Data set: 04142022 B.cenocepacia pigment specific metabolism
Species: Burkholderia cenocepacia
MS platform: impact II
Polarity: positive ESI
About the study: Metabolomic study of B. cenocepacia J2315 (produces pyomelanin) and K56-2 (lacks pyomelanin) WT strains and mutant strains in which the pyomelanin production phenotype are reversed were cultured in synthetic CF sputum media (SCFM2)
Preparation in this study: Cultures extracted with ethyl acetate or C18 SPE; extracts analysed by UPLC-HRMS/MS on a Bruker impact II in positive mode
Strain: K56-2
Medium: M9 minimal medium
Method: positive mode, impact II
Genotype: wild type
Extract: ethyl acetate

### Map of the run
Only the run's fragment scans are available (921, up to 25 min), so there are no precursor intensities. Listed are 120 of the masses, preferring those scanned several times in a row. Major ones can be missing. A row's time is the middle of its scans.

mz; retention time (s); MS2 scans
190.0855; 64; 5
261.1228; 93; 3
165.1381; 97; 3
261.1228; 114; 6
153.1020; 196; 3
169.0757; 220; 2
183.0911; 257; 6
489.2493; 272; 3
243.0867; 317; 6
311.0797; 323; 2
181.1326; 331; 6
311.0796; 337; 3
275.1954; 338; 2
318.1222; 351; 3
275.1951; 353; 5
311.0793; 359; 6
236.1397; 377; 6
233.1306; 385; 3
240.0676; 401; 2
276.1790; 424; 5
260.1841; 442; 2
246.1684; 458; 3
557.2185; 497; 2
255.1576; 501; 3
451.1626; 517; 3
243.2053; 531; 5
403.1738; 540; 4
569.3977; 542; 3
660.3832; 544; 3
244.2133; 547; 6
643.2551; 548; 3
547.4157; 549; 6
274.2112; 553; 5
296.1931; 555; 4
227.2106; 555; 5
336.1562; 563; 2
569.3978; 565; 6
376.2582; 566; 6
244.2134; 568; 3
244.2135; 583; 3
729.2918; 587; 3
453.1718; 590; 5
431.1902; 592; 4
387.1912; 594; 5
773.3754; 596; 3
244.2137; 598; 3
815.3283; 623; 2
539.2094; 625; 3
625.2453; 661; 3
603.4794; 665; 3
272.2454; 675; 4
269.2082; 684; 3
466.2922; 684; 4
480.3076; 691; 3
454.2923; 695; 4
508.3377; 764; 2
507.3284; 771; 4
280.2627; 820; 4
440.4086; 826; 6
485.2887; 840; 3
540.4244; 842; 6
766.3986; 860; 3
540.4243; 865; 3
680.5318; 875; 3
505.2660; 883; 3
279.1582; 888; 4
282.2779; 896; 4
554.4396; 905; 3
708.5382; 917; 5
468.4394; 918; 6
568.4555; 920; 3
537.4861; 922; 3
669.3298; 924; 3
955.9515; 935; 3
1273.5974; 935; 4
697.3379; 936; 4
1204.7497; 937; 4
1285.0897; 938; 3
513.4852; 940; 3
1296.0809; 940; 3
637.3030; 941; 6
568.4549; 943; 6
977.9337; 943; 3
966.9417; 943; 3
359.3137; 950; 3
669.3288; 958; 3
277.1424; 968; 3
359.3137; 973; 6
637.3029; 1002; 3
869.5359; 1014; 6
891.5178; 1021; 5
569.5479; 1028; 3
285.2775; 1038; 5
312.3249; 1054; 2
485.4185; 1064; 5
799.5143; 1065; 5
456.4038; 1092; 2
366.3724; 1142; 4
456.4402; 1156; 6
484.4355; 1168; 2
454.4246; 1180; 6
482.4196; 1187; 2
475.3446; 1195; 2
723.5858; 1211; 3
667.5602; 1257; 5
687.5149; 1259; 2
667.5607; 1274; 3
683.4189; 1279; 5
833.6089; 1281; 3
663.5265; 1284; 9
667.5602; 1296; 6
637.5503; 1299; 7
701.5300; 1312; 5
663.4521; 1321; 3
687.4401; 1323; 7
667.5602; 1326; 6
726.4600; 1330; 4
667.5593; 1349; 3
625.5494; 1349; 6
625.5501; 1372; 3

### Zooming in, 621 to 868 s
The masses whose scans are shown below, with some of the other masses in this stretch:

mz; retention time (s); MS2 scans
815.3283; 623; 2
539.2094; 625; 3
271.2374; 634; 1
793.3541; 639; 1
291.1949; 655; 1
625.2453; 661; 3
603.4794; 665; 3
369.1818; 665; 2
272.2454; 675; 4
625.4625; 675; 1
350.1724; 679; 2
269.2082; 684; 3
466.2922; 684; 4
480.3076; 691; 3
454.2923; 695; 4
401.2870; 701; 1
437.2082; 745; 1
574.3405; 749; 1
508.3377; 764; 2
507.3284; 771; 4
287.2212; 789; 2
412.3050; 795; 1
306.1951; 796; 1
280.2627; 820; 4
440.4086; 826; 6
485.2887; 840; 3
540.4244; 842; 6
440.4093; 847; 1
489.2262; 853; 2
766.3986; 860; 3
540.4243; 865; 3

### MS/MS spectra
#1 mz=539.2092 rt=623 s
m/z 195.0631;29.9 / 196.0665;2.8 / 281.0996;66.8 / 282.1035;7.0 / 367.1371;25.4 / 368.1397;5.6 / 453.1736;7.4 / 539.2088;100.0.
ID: Ion formula C24H36NaO12+; adduct and structure open.
Peaks:
- m/z 539.2088 precursor
- m/z 195.0631 C8H12NaO4+

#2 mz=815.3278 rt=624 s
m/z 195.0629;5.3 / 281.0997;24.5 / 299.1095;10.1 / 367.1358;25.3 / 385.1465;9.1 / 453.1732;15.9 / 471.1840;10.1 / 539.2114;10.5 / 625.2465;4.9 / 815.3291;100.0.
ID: [M+Na]+ of C36H56O19, probably CC(O)CC(=O)OC(C)CC(=O)OC(C)CC(=O)OC(C)CC(=O)OC(C)CC(=O)OC(C)CC(=O)OC(C)CC(=O)OC(C)CC(=O)OC(C)CC(=O)O. Class: Carboxylic acids and derivatives.
Peaks:
- m/z 815.3291 precursor
- m/z 299.1095 C12H20NaO7+
- m/z 195.0629 C8H12NaO4+
Possible structures for C36H56O19 [M+Na]+ (probability):
- 79% CC(O)CC(=O)OC(C)CC(=O)OC(C)CC(=O)OC(C)CC(=O)OC(C)CC(=O)OC(C)CC(=O)OC(C)CC(=O)OC(C)CC(=O)OC(C)CC(=O)O
- 21% other

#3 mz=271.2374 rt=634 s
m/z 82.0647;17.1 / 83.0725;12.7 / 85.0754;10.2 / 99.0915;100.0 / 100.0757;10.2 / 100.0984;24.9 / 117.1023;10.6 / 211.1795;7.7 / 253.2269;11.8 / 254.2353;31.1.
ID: Ion C15H31N2O2+, likely [M+H]+ of C15H30N2O2; structure open.
Peaks:
- m/z 253.2269 C15H29N2O+
- m/z 211.1795 C12H23N2O+
- m/z 117.1023 C5H13N2O+
- m/z 100.0757 C5H10NO+
- m/z 99.0915 C5H11N2+
- m/z 85.0754 C4H9N2+
- m/z 82.0647 C5H8N+

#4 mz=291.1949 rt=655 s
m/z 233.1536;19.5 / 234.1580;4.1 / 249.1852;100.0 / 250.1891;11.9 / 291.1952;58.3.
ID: Ion formula C18H27O3+; adduct and structure open.
Peaks:
- m/z 291.1952 precursor
- m/z 249.1852 C16H25O2+
- m/z 233.1536 C15H21O2+
Possible structures (probability):
- 8% COC(=O)CC(O)c1cc(C(C)(C)C)c(O)c(C(C)(C)C)c1 as [M+H-H2O]+
- 5% 1-(3,5-ditert-butyl-4-hydroxyphenyl)butane-1,3-dione, CC(=O)CC(=O)c1cc(C(C)(C)C)c(O)c(C(C)(C)C)c1 as [M+H]+
- 87% other

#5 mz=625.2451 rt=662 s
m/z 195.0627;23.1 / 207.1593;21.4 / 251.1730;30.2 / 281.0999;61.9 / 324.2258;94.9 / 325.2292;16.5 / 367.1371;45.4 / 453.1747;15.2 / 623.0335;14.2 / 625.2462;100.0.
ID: Tentatively CC1CC(=O)OC(C)CC(=O)OC(C)CC(=O)OC(C)CC(=O)OC(C)CC(=O)OC(C)CC(=O)OC(C)CC(=O)O1 (C28H42O14, [M+Na]+).
Peaks:
- m/z 625.2462 precursor
- m/z 453.1747 C22H29O10+
- m/z 207.1593 C10H23O4+
- m/z 195.0627 C8H12NaO4+
Possible structures for C28H42O14 [M+Na]+ (probability):
- 64% CC1CC(=O)OC(C)CC(=O)OC(C)CC(=O)OC(C)CC(=O)OC(C)CC(=O)OC(C)CC(=O)OC(C)CC(=O)O1
- 10% CCC1OC(=O)C(CC)OC(=O)C(CC)OC(=O)C(CC)OC(=O)C(CC)OC(=O)C(CC)OC(=O)C(CC)OC1=O
- 26% other

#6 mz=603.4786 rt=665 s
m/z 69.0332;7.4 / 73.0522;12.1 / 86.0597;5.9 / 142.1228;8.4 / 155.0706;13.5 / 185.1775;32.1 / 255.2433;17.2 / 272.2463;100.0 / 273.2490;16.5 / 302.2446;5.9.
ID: Best ion formula, uncertain: C30H63N6O6+.
Peaks:
- m/z 255.2433 C15H31N2O+
- m/z 155.0706 C8H11O3+
- m/z 142.1228 C8H16NO+
- m/z 86.0597 C4H8NO+
- m/z 69.0332 C4H5O+
Possible structures for C15H31N3O3 [2M+H]+ (probability):
- 21% CCCCCCCCCC(=O)NCC(C(C)C)[N+]([O-])=NO (in silico)
- 79% other

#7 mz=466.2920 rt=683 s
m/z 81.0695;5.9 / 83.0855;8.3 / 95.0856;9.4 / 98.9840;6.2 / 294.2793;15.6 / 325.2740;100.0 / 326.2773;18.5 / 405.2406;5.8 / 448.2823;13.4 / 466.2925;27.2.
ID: Lipid: LPE 17:1 (C22H44NO7P, [M+H]+).
Peaks:
- m/z 466.2925 precursor
- m/z 448.2823 C22H43NO6P+
- m/z 405.2406 C20H38O6P+
- m/z 325.2740 C20H37O3+
- m/z 294.2793 C19H36NO+
- m/z 98.9840 H4O4P+
- m/z 95.0856 C7H11+
- m/z 83.0855 C6H11+
- m/z 81.0695 C6H9+

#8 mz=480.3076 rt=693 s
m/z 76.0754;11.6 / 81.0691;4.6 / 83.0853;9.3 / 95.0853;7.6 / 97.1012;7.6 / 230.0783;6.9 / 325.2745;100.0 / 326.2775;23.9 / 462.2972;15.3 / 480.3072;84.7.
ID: Ion C23H47NO7P+, likely [M+H]+ of C23H46NO7P; structure open. Class: Glycerophospholipids.
Peaks:
- m/z 480.3072 precursor
- m/z 462.2972 C23H45NO6P+
- m/z 325.2745 C20H37O3+
- m/z 230.0783 C6H17NO6P+
- m/z 97.1012 C7H13+
- m/z 95.0853 C7H11+
- m/z 83.0853 C6H11+
- m/z 81.0691 C6H9+
- m/z 76.0754 C3H10NO+
Possible structures for C23H46NO7P [M+H]+ (probability):
- 15% CCCCCCCC=CCCCCCCCC(=O)OCC(O)COP(=O)(O)OCCNC (in silico)
- 4% CCCCCCC1CC1CCCCCCCC(=O)OCC(O)COP(=O)(O)OCCNC (in silico)
- 81% other

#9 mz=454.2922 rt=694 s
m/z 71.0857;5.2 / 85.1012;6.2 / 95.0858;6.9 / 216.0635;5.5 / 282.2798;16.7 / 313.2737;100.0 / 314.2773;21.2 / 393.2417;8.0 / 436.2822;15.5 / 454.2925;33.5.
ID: Fragments are those of a lysophosphatidylethanolamine. Mass fits LPE 16:0, C21H44NO7P, as [M+H]+.
Peaks:
- m/z 454.2925 precursor
- m/z 436.2822 C21H43NO6P+
- m/z 313.2737 C19H37O3+
- m/z 282.2798 C18H36NO+
- m/z 216.0635 C5H15NO6P+
- m/z 95.0858 C7H11+
- m/z 85.1012 C6H13+
- m/z 71.0857 C5H11+

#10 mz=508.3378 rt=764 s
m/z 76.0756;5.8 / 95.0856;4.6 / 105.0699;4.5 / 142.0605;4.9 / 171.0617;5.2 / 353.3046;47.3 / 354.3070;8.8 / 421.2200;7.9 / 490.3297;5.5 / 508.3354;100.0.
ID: Ion C25H51NO7P+, likely [M+H]+ of C25H50NO7P; structure open. Class: Glycerophospholipids. A better scan would help confirm this.
Peaks:
- m/z 508.3354 precursor
- m/z 490.3297 C25H49NO6P+
- m/z 353.3046 C22H41O3+
- m/z 105.0699 C8H9+
- m/z 95.0856 C7H11+
- m/z 76.0756 C3H10NO+
Possible structures for C25H50NO7P [M+H]+ (probability):
- 11% CCCCCCCCCC=CCCCCCCCC(=O)OCC(O)COP(=O)(O)OCCNC (in silico)
- 3% CCCCCCC1CC1CCCCCCCCCC(=O)OCC(O)COP(=O)(O)OCCNC (in silico)
- 86% other

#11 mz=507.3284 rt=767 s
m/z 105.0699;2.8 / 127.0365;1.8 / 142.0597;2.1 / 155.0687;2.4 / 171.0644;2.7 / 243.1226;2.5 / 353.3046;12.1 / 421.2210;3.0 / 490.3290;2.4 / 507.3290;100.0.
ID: Best ion formula, uncertain: C27H48NaO7+.
Peaks:
- m/z 507.3290 precursor
- m/z 421.2210 C21H34NaO7+
- m/z 353.3046 C22H41O3+
- m/z 243.1226 C12H19O5+
- m/z 171.0644 C8H11O4+
- m/z 127.0365 C4H8NaO3+
- m/z 105.0699 C8H9+
Possible structures for C27H48O7 [M+Na]+ (probability):
- 20% CCCCCCC(C)(C)c1ccc(OCCOCCOCCOCCOCCOCCO)cc1
- 80% other

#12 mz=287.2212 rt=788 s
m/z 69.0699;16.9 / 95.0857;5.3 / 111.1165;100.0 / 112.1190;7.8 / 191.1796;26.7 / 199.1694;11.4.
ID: [M+H]+ of C16H30O4, probably 2,2,4-Trimethyl-1,3-pentadienol diisobutyrate, CC(C)C(=O)OCC(C)(C)C(OC(=O)C(C)C)C(C)C. Class: Carboxylic acids and derivatives.
Peaks:
- m/z 199.1694 C12H23O2+
- m/z 191.1796 C14H23+
- m/z 111.1165 C8H15+
- m/z 95.0857 C7H11+
- m/z 69.0699 C5H9+
Possible structures for C16H30O4 [M+H]+ (probability):
- 90% 2,2,4-Trimethyl-1,3-pentadienol diisobutyrate, CC(C)C(=O)OCC(C)(C)C(OC(=O)C(C)C)C(C)C
- 10% other

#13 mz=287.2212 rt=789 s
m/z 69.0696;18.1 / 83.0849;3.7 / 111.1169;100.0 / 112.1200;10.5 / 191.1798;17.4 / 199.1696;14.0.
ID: 2,2,4-Trimethyl-1,3-pentadienol diisobutyrate, CC(C)C(=O)OCC(C)(C)C(OC(=O)C(C)C)C(C)C; C16H30O4, [M+H]+. No standard was run. Class: Carboxylic acids and derivatives.
Peaks:
- m/z 199.1696 C12H23O2+
- m/z 191.1798 C14H23+
- m/z 111.1169 C8H15+
- m/z 69.0696 C5H9+
Possible structures for C16H30O4 [M+H]+ (probability):
- 91% 2,2,4-Trimethyl-1,3-pentadienol diisobutyrate, CC(C)C(=O)OCC(C)(C)C(OC(=O)C(C)C)C(C)C
- 9% other

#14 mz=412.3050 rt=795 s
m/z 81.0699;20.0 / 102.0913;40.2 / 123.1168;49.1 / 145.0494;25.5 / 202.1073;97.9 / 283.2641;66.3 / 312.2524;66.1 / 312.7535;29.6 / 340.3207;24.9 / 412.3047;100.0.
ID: Best ion formula, uncertain: C23H42NO5+.
Peaks:
- m/z 412.3047 precursor
- m/z 340.3207 C21H42NO2+
- m/z 312.2524 C18H34NO3+
- m/z 202.1073 C9H16NO4+
- m/z 145.0494 C6H9O4+
- m/z 123.1168 C9H15+
- m/z 102.0913 C5H12NO+
- m/z 81.0699 C6H9+

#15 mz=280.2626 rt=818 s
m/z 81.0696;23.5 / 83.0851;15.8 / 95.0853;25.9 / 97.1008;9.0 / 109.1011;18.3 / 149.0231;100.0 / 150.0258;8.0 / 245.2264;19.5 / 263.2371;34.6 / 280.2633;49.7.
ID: Ion formula C18H34NO+; adduct and structure open.
Peaks:
- m/z 280.2633 precursor
- m/z 263.2371 C18H31O+
- m/z 245.2264 C18H29+
- m/z 109.1011 C8H13+
- m/z 97.1008 C7H13+
- m/z 95.0853 C7H11+
- m/z 83.0851 C6H11+
- m/z 81.0696 C6H9+

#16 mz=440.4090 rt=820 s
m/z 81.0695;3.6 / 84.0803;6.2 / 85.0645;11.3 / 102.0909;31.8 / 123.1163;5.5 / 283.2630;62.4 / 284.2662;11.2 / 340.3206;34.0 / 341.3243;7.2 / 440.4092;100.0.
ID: Ion C27H54NO3+, likely [M+H]+ of C27H53NO3; structure open.
Peaks:
- m/z 440.4092 precursor
- m/z 340.3206 C21H42NO2+
- m/z 283.2630 C18H35O2+
- m/z 123.1163 C9H15+
- m/z 102.0909 C5H12NO+
- m/z 85.0645 C5H9O+
- m/z 84.0803 C5H10N+
- m/z 81.0695 C6H9+
Possible structures for C27H53NO3 [M+H]+ (probability):
- 20% CCCCCCCCCCCCCCCC(=O)OCCN1C(C)(C)CC(O)CC1(C)C (in silico)
- 80% other

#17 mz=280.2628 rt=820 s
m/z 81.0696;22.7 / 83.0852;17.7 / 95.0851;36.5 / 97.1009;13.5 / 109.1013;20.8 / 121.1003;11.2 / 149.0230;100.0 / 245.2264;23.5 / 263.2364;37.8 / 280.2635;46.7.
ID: Ion formula C18H34NO+; adduct and structure open.
Peaks:
- m/z 280.2635 precursor
- m/z 263.2364 C18H31O+
- m/z 245.2264 C18H29+
- m/z 121.1003 C9H13+
- m/z 109.1013 C8H13+
- m/z 97.1009 C7H13+
- m/z 95.0851 C7H11+
- m/z 83.0852 C6H11+
- m/z 81.0696 C6H9+

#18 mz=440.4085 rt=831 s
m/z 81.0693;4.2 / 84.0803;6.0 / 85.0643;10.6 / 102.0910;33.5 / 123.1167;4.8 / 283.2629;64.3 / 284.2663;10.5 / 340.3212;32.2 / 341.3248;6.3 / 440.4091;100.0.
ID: Ion C27H54NO3+, likely [M+H]+ of C27H53NO3; structure open.
Peaks:
- m/z 440.4091 precursor
- m/z 340.3212 C21H42NO2+
- m/z 283.2629 C18H35O2+
- m/z 123.1167 C9H15+
- m/z 102.0910 C5H12NO+
- m/z 85.0643 C5H9O+
- m/z 84.0803 C5H10N+
- m/z 81.0693 C6H9+
Possible structures for C27H53NO3 [M+H]+ (probability):
- 20% CCCCCCCCCCCCCCCC(=O)OCCN1C(C)(C)CC(O)CC1(C)C (in silico)
- 80% other

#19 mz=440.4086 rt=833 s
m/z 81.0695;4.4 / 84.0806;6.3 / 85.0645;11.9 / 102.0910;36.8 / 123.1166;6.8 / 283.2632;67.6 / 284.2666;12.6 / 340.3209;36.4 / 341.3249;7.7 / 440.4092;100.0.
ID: Ion C27H54NO3+, likely [M+H]+ of C27H53NO3; structure open.
Peaks:
- m/z 440.4092 precursor
- m/z 340.3209 C21H42NO2+
- m/z 283.2632 C18H35O2+
- m/z 123.1166 C9H15+
- m/z 102.0910 C5H12NO+
- m/z 85.0645 C5H9O+
- m/z 84.0806 C5H10N+
- m/z 81.0695 C6H9+
Possible structures for C27H53NO3 [M+H]+ (probability):
- 20% CCCCCCCCCCCCCCCC(=O)OCCN1C(C)(C)CC(O)CC1(C)C (in silico)
- 80% other

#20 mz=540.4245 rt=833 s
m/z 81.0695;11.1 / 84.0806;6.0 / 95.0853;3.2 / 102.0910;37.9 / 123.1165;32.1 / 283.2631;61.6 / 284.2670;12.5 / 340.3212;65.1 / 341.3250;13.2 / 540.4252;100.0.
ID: Ion C31H58NO6+, likely [M+H]+ of C31H57NO6; structure open. Class: Fatty Acyls.
Peaks:
- m/z 540.4252 precursor
- m/z 340.3212 C21H42NO2+
- m/z 283.2631 C18H35O2+
- m/z 123.1165 C9H15+
- m/z 102.0910 C5H12NO+
- m/z 95.0853 C7H11+
- m/z 84.0806 C5H10N+
- m/z 81.0695 C6H9+
Possible structures for C31H57NO6 [M+H]+ (probability):
- 23% CCCCCCCCCCCCCCCC(=O)OCCN1C(C)(C)CC(OC(=O)CCC(=O)O)CC1(C)C (in silico)
- 77% other

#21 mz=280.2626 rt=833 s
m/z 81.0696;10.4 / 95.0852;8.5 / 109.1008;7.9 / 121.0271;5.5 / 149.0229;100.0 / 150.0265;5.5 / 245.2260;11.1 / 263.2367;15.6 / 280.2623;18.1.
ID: Best ion formula, uncertain: C18H34NO+. Much of the strong signal is not assigned to this ion.

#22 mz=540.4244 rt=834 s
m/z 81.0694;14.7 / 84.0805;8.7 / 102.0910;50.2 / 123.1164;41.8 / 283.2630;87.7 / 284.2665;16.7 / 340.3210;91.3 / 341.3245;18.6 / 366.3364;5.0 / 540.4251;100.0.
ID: Ion C31H58NO6+, likely [M+H]+ of C31H57NO6; structure open. Class: Fatty Acyls.
Peaks:
- m/z 540.4251 precursor
- m/z 366.3364 C23H44NO2+
- m/z 340.3210 C21H42NO2+
- m/z 283.2630 C18H35O2+
- m/z 123.1164 C9H15+
- m/z 102.0910 C5H12NO+
- m/z 84.0805 C5H10N+
- m/z 81.0694 C6H9+
Possible structures for C31H57NO6 [M+H]+ (probability):
- 23% CCCCCCCCCCCCCCCC(=O)OCCN1C(C)(C)CC(OC(=O)CCC(=O)O)CC1(C)C (in silico)
- 77% other

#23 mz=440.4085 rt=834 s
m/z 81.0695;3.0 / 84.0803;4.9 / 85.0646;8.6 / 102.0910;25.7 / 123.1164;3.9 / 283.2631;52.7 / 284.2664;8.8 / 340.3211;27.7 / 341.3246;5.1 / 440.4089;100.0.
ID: Ion C27H54NO3+, likely [M+H]+ of C27H53NO3; structure open.
Peaks:
- m/z 440.4089 precursor
- m/z 340.3211 C21H42NO2+
- m/z 283.2631 C18H35O2+
- m/z 123.1164 C9H15+
- m/z 102.0910 C5H12NO+
- m/z 85.0646 C5H9O+
- m/z 84.0803 C5H10N+
- m/z 81.0695 C6H9+
Possible structures for C27H53NO3 [M+H]+ (probability):
- 20% CCCCCCCCCCCCCCCC(=O)OCCN1C(C)(C)CC(O)CC1(C)C (in silico)
- 80% other

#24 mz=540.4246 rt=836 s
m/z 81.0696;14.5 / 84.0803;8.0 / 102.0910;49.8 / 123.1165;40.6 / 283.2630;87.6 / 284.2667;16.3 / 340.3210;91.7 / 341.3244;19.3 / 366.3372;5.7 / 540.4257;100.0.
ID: Ion C31H58NO6+, likely [M+H]+ of C31H57NO6; structure open.
Peaks:
- m/z 540.4257 precursor
- m/z 366.3372 C23H44NO2+
- m/z 340.3210 C21H42NO2+
- m/z 283.2630 C18H35O2+
- m/z 123.1165 C9H15+
- m/z 102.0910 C5H12NO+
- m/z 84.0803 C5H10N+
- m/z 81.0696 C6H9+
Possible structures for C31H57NO6 [M+H]+ (probability):
- 23% CCCCCCCCCCCCCCCC(=O)OCCN1C(C)(C)CC(OC(=O)CCC(=O)O)CC1(C)C (in silico)
- 77% other

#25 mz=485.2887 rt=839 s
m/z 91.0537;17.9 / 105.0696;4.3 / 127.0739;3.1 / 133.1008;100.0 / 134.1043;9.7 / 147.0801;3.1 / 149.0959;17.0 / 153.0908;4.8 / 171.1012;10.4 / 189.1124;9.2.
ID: Level 3: C29H40O6 | [M+H]+ | CCCc1ccc(C2OC(C(O)CO)C3OC(c4ccc(CCC)cc4)OC(CCC)C3O2)cc1 or isomer.
Peaks:
- m/z 153.0908 C9H13O2+
- m/z 149.0959 C10H13O+
- m/z 147.0801 C10H11O+
- m/z 133.1008 C10H13+
- m/z 105.0696 C8H9+
- m/z 91.0537 C7H7+

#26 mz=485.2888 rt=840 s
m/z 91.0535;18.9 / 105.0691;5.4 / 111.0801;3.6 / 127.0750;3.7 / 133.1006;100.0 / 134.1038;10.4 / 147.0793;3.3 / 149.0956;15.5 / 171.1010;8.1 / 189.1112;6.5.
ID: C29H40O6, [M+H]+: CCCc1ccc(C2OC(C(O)CO)C3OC(c4ccc(CCC)cc4)OC(CCC)C3O2)cc1 or an isomer (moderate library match). Compound class: Benzene and substituted derivatives.
Peaks:
- m/z 149.0956 C10H13O+
- m/z 147.0793 C10H11O+
- m/z 133.1006 C10H13+
- m/z 111.0801 C7H11O+
- m/z 105.0691 C8H9+
- m/z 91.0535 C7H7+

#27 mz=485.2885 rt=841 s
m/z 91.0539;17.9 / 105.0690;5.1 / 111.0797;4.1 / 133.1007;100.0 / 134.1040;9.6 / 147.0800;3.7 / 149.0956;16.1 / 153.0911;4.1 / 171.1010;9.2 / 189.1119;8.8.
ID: [M+H]+ of C29H40O6; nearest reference CCCc1ccc(C2OC(C(O)CO)C3OC(c4ccc(CCC)cc4)OC(CCC)C3O2)cc1, or a close isomer.
Peaks:
- m/z 153.0911 C9H13O2+
- m/z 149.0956 C10H13O+
- m/z 147.0800 C10H11O+
- m/z 133.1007 C10H13+
- m/z 111.0797 C7H11O+
- m/z 105.0690 C8H9+
- m/z 91.0539 C7H7+

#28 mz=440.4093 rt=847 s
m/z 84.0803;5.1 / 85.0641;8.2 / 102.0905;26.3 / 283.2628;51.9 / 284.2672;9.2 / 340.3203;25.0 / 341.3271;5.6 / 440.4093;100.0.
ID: Ion C27H54NO3+, likely [M+H]+ of C27H53NO3; structure open. Class: Fatty Acyls.
Peaks:
- m/z 440.4093 precursor
- m/z 340.3203 C21H42NO2+
- m/z 283.2628 C18H35O2+
- m/z 102.0905 C5H12NO+
- m/z 85.0641 C5H9O+
- m/z 84.0803 C5H10N+
Possible structures for C27H53NO3 [M+H]+ (probability):
- 21% CCCCCCCCCCCCCCCC(=O)OCCN1C(C)(C)CC(O)CC1(C)C (in silico)
- 79% other

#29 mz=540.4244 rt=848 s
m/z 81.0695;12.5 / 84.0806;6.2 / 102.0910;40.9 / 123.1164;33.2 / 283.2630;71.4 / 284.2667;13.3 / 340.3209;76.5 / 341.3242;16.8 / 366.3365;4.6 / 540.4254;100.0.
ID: Ion C31H58NO6+, likely [M+H]+ of C31H57NO6; structure open. Class: Fatty Acyls.
Peaks:
- m/z 540.4254 precursor
- m/z 366.3365 C23H44NO2+
- m/z 340.3209 C21H42NO2+
- m/z 283.2630 C18H35O2+
- m/z 123.1164 C9H15+
- m/z 102.0910 C5H12NO+
- m/z 84.0806 C5H10N+
- m/z 81.0695 C6H9+
Possible structures for C31H57NO6 [M+H]+ (probability):
- 23% CCCCCCCCCCCCCCCC(=O)OCCN1C(C)(C)CC(OC(=O)CCC(=O)O)CC1(C)C (in silico)
- 77% other

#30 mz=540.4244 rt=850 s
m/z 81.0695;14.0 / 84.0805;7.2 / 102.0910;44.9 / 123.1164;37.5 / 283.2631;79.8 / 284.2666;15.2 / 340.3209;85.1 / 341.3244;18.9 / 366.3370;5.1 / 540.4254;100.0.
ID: Ion C31H58NO6+, likely [M+H]+ of C31H57NO6; structure open. Class: Fatty Acyls.
Peaks:
- m/z 540.4254 precursor
- m/z 366.3370 C23H44NO2+
- m/z 340.3209 C21H42NO2+
- m/z 283.2631 C18H35O2+
- m/z 123.1164 C9H15+
- m/z 102.0910 C5H12NO+
- m/z 84.0805 C5H10N+
- m/z 81.0695 C6H9+
Possible structures for C31H57NO6 [M+H]+ (probability):
- 23% CCCCCCCCCCCCCCCC(=O)OCCN1C(C)(C)CC(OC(=O)CCC(=O)O)CC1(C)C (in silico)
- 77% other

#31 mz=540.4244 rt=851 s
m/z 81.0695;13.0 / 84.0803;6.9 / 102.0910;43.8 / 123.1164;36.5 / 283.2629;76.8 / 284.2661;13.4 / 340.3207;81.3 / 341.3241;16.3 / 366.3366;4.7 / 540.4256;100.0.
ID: Ion C31H58NO6+, likely [M+H]+ of C31H57NO6; structure open. Class: Fatty Acyls.
Peaks:
- m/z 540.4256 precursor
- m/z 366.3366 C23H44NO2+
- m/z 340.3207 C21H42NO2+
- m/z 283.2629 C18H35O2+
- m/z 123.1164 C9H15+
- m/z 102.0910 C5H12NO+
- m/z 84.0803 C5H10N+
- m/z 81.0695 C6H9+
Possible structures for C31H57NO6 [M+H]+ (probability):
- 23% CCCCCCCCCCCCCCCC(=O)OCCN1C(C)(C)CC(OC(=O)CCC(=O)O)CC1(C)C (in silico)
- 77% other

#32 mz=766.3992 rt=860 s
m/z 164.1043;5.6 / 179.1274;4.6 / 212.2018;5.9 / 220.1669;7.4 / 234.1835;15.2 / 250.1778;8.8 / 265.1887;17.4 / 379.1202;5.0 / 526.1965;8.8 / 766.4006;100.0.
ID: No confident formula. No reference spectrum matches.

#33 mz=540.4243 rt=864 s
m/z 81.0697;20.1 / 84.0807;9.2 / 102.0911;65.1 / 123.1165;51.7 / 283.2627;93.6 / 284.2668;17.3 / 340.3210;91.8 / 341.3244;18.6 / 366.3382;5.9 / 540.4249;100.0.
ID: Ion C31H58NO6+, likely [M+H]+ of C31H57NO6; structure open. Class: Fatty Acyls.
Peaks:
- m/z 540.4249 precursor
- m/z 340.3210 C21H42NO2+
- m/z 283.2627 C18H35O2+
- m/z 123.1165 C9H15+
- m/z 102.0911 C5H12NO+
- m/z 84.0807 C5H10N+
- m/z 81.0697 C6H9+
Possible structures for C31H57NO6 [M+H]+ (probability):
- 23% CCCCCCCCCCCCCCCC(=O)OCCN1C(C)(C)CC(OC(=O)CCC(=O)O)CC1(C)C (in silico)
- 77% other

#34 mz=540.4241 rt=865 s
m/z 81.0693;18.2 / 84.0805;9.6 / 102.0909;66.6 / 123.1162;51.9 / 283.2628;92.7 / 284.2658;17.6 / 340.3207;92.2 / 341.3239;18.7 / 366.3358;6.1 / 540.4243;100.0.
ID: Ion C31H58NO6+, likely [M+H]+ of C31H57NO6; structure open.
Peaks:
- m/z 540.4243 precursor
- m/z 366.3358 C23H44NO2+
- m/z 340.3207 C21H42NO2+
- m/z 283.2628 C18H35O2+
- m/z 123.1162 C9H15+
- m/z 102.0909 C5H12NO+
- m/z 84.0805 C5H10N+
- m/z 81.0693 C6H9+
Possible structures for C31H57NO6 [M+H]+ (probability):
- 23% CCCCCCCCCCCCCCCC(=O)OCCN1C(C)(C)CC(OC(=O)CCC(=O)O)CC1(C)C (in silico)
- 77% other

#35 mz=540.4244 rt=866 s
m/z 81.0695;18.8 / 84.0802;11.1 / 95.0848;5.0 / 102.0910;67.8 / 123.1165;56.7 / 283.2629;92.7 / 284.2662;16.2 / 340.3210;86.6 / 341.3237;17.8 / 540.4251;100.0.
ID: Ion C31H58NO6+, likely [M+H]+ of C31H57NO6; structure open.
Peaks:
- m/z 540.4251 precursor
- m/z 340.3210 C21H42NO2+
- m/z 283.2629 C18H35O2+
- m/z 123.1165 C9H15+
- m/z 102.0910 C5H12NO+
- m/z 95.0848 C7H11+
- m/z 84.0802 C5H10N+
- m/z 81.0695 C6H9+
Possible structures for C31H57NO6 [M+H]+ (probability):
- 23% CCCCCCCCCCCCCCCC(=O)OCCN1C(C)(C)CC(OC(=O)CCC(=O)O)CC1(C)C (in silico)
- 77% other

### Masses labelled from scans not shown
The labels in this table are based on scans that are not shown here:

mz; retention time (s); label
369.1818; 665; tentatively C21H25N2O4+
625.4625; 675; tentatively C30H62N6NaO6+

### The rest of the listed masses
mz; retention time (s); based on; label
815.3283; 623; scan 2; likely CC(O)CC(=O)OC(C)CC(=O)OC(C)CC(=O)OC(C)CC(=O)OC(C)CC(=O)OC(C)CC(=O)OC(C)CC(=O)OC(C)CC(=O)OC(C)CC(=O)O, C36H56O19 [M+Na]+, usually a lab contaminant
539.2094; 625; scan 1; C24H36NaO12+
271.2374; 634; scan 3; probably C15H30N2O2 [M+H]+
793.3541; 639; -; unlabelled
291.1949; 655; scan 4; C18H27O3+
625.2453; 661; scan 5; tentatively CC1CC(=O)OC(C)CC(=O)OC(C)CC(=O)OC(C)CC(=O)OC(C)CC(=O)OC(C)CC(=O)OC(C)CC(=O)O1, C28H42O14 [M+Na]+, usually a lab contaminant
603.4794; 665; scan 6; tentatively C30H63N6O6+
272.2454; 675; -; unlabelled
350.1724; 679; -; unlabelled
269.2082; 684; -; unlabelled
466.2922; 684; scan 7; LPE 17:1, C22H44NO7P [M+H]+
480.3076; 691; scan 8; probably C23H46NO7P [M+H]+
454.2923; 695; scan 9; LPE 16:0, C21H44NO7P [M+H]+
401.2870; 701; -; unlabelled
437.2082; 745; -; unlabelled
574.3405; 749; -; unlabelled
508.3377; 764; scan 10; probably C25H50NO7P [M+H]+
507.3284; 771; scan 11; tentatively C27H48NaO7+
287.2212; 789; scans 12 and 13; likely 2,2,4-Trimethyl-1,3-pentadienol diisobutyrate, C16H30O4 [M+H]+, usually a lab contaminant
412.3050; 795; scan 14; tentatively C23H42NO5+
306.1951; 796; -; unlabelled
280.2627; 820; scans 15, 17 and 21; C18H34NO+
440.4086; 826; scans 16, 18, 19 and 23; probably C27H53NO3 [M+H]+
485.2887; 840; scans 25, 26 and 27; tentatively CCCc1ccc(C2OC(C(O)CO)C3OC(c4ccc(CCC)cc4)OC(CCC)C3O2)cc1 or an isomer, C29H40O6 [M+H]+
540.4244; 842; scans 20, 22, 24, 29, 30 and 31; probably C31H57NO6 [M+H]+
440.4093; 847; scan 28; probably C27H53NO3 [M+H]+
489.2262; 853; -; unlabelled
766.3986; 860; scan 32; unlabelled
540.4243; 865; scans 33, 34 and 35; probably C31H57NO6 [M+H]+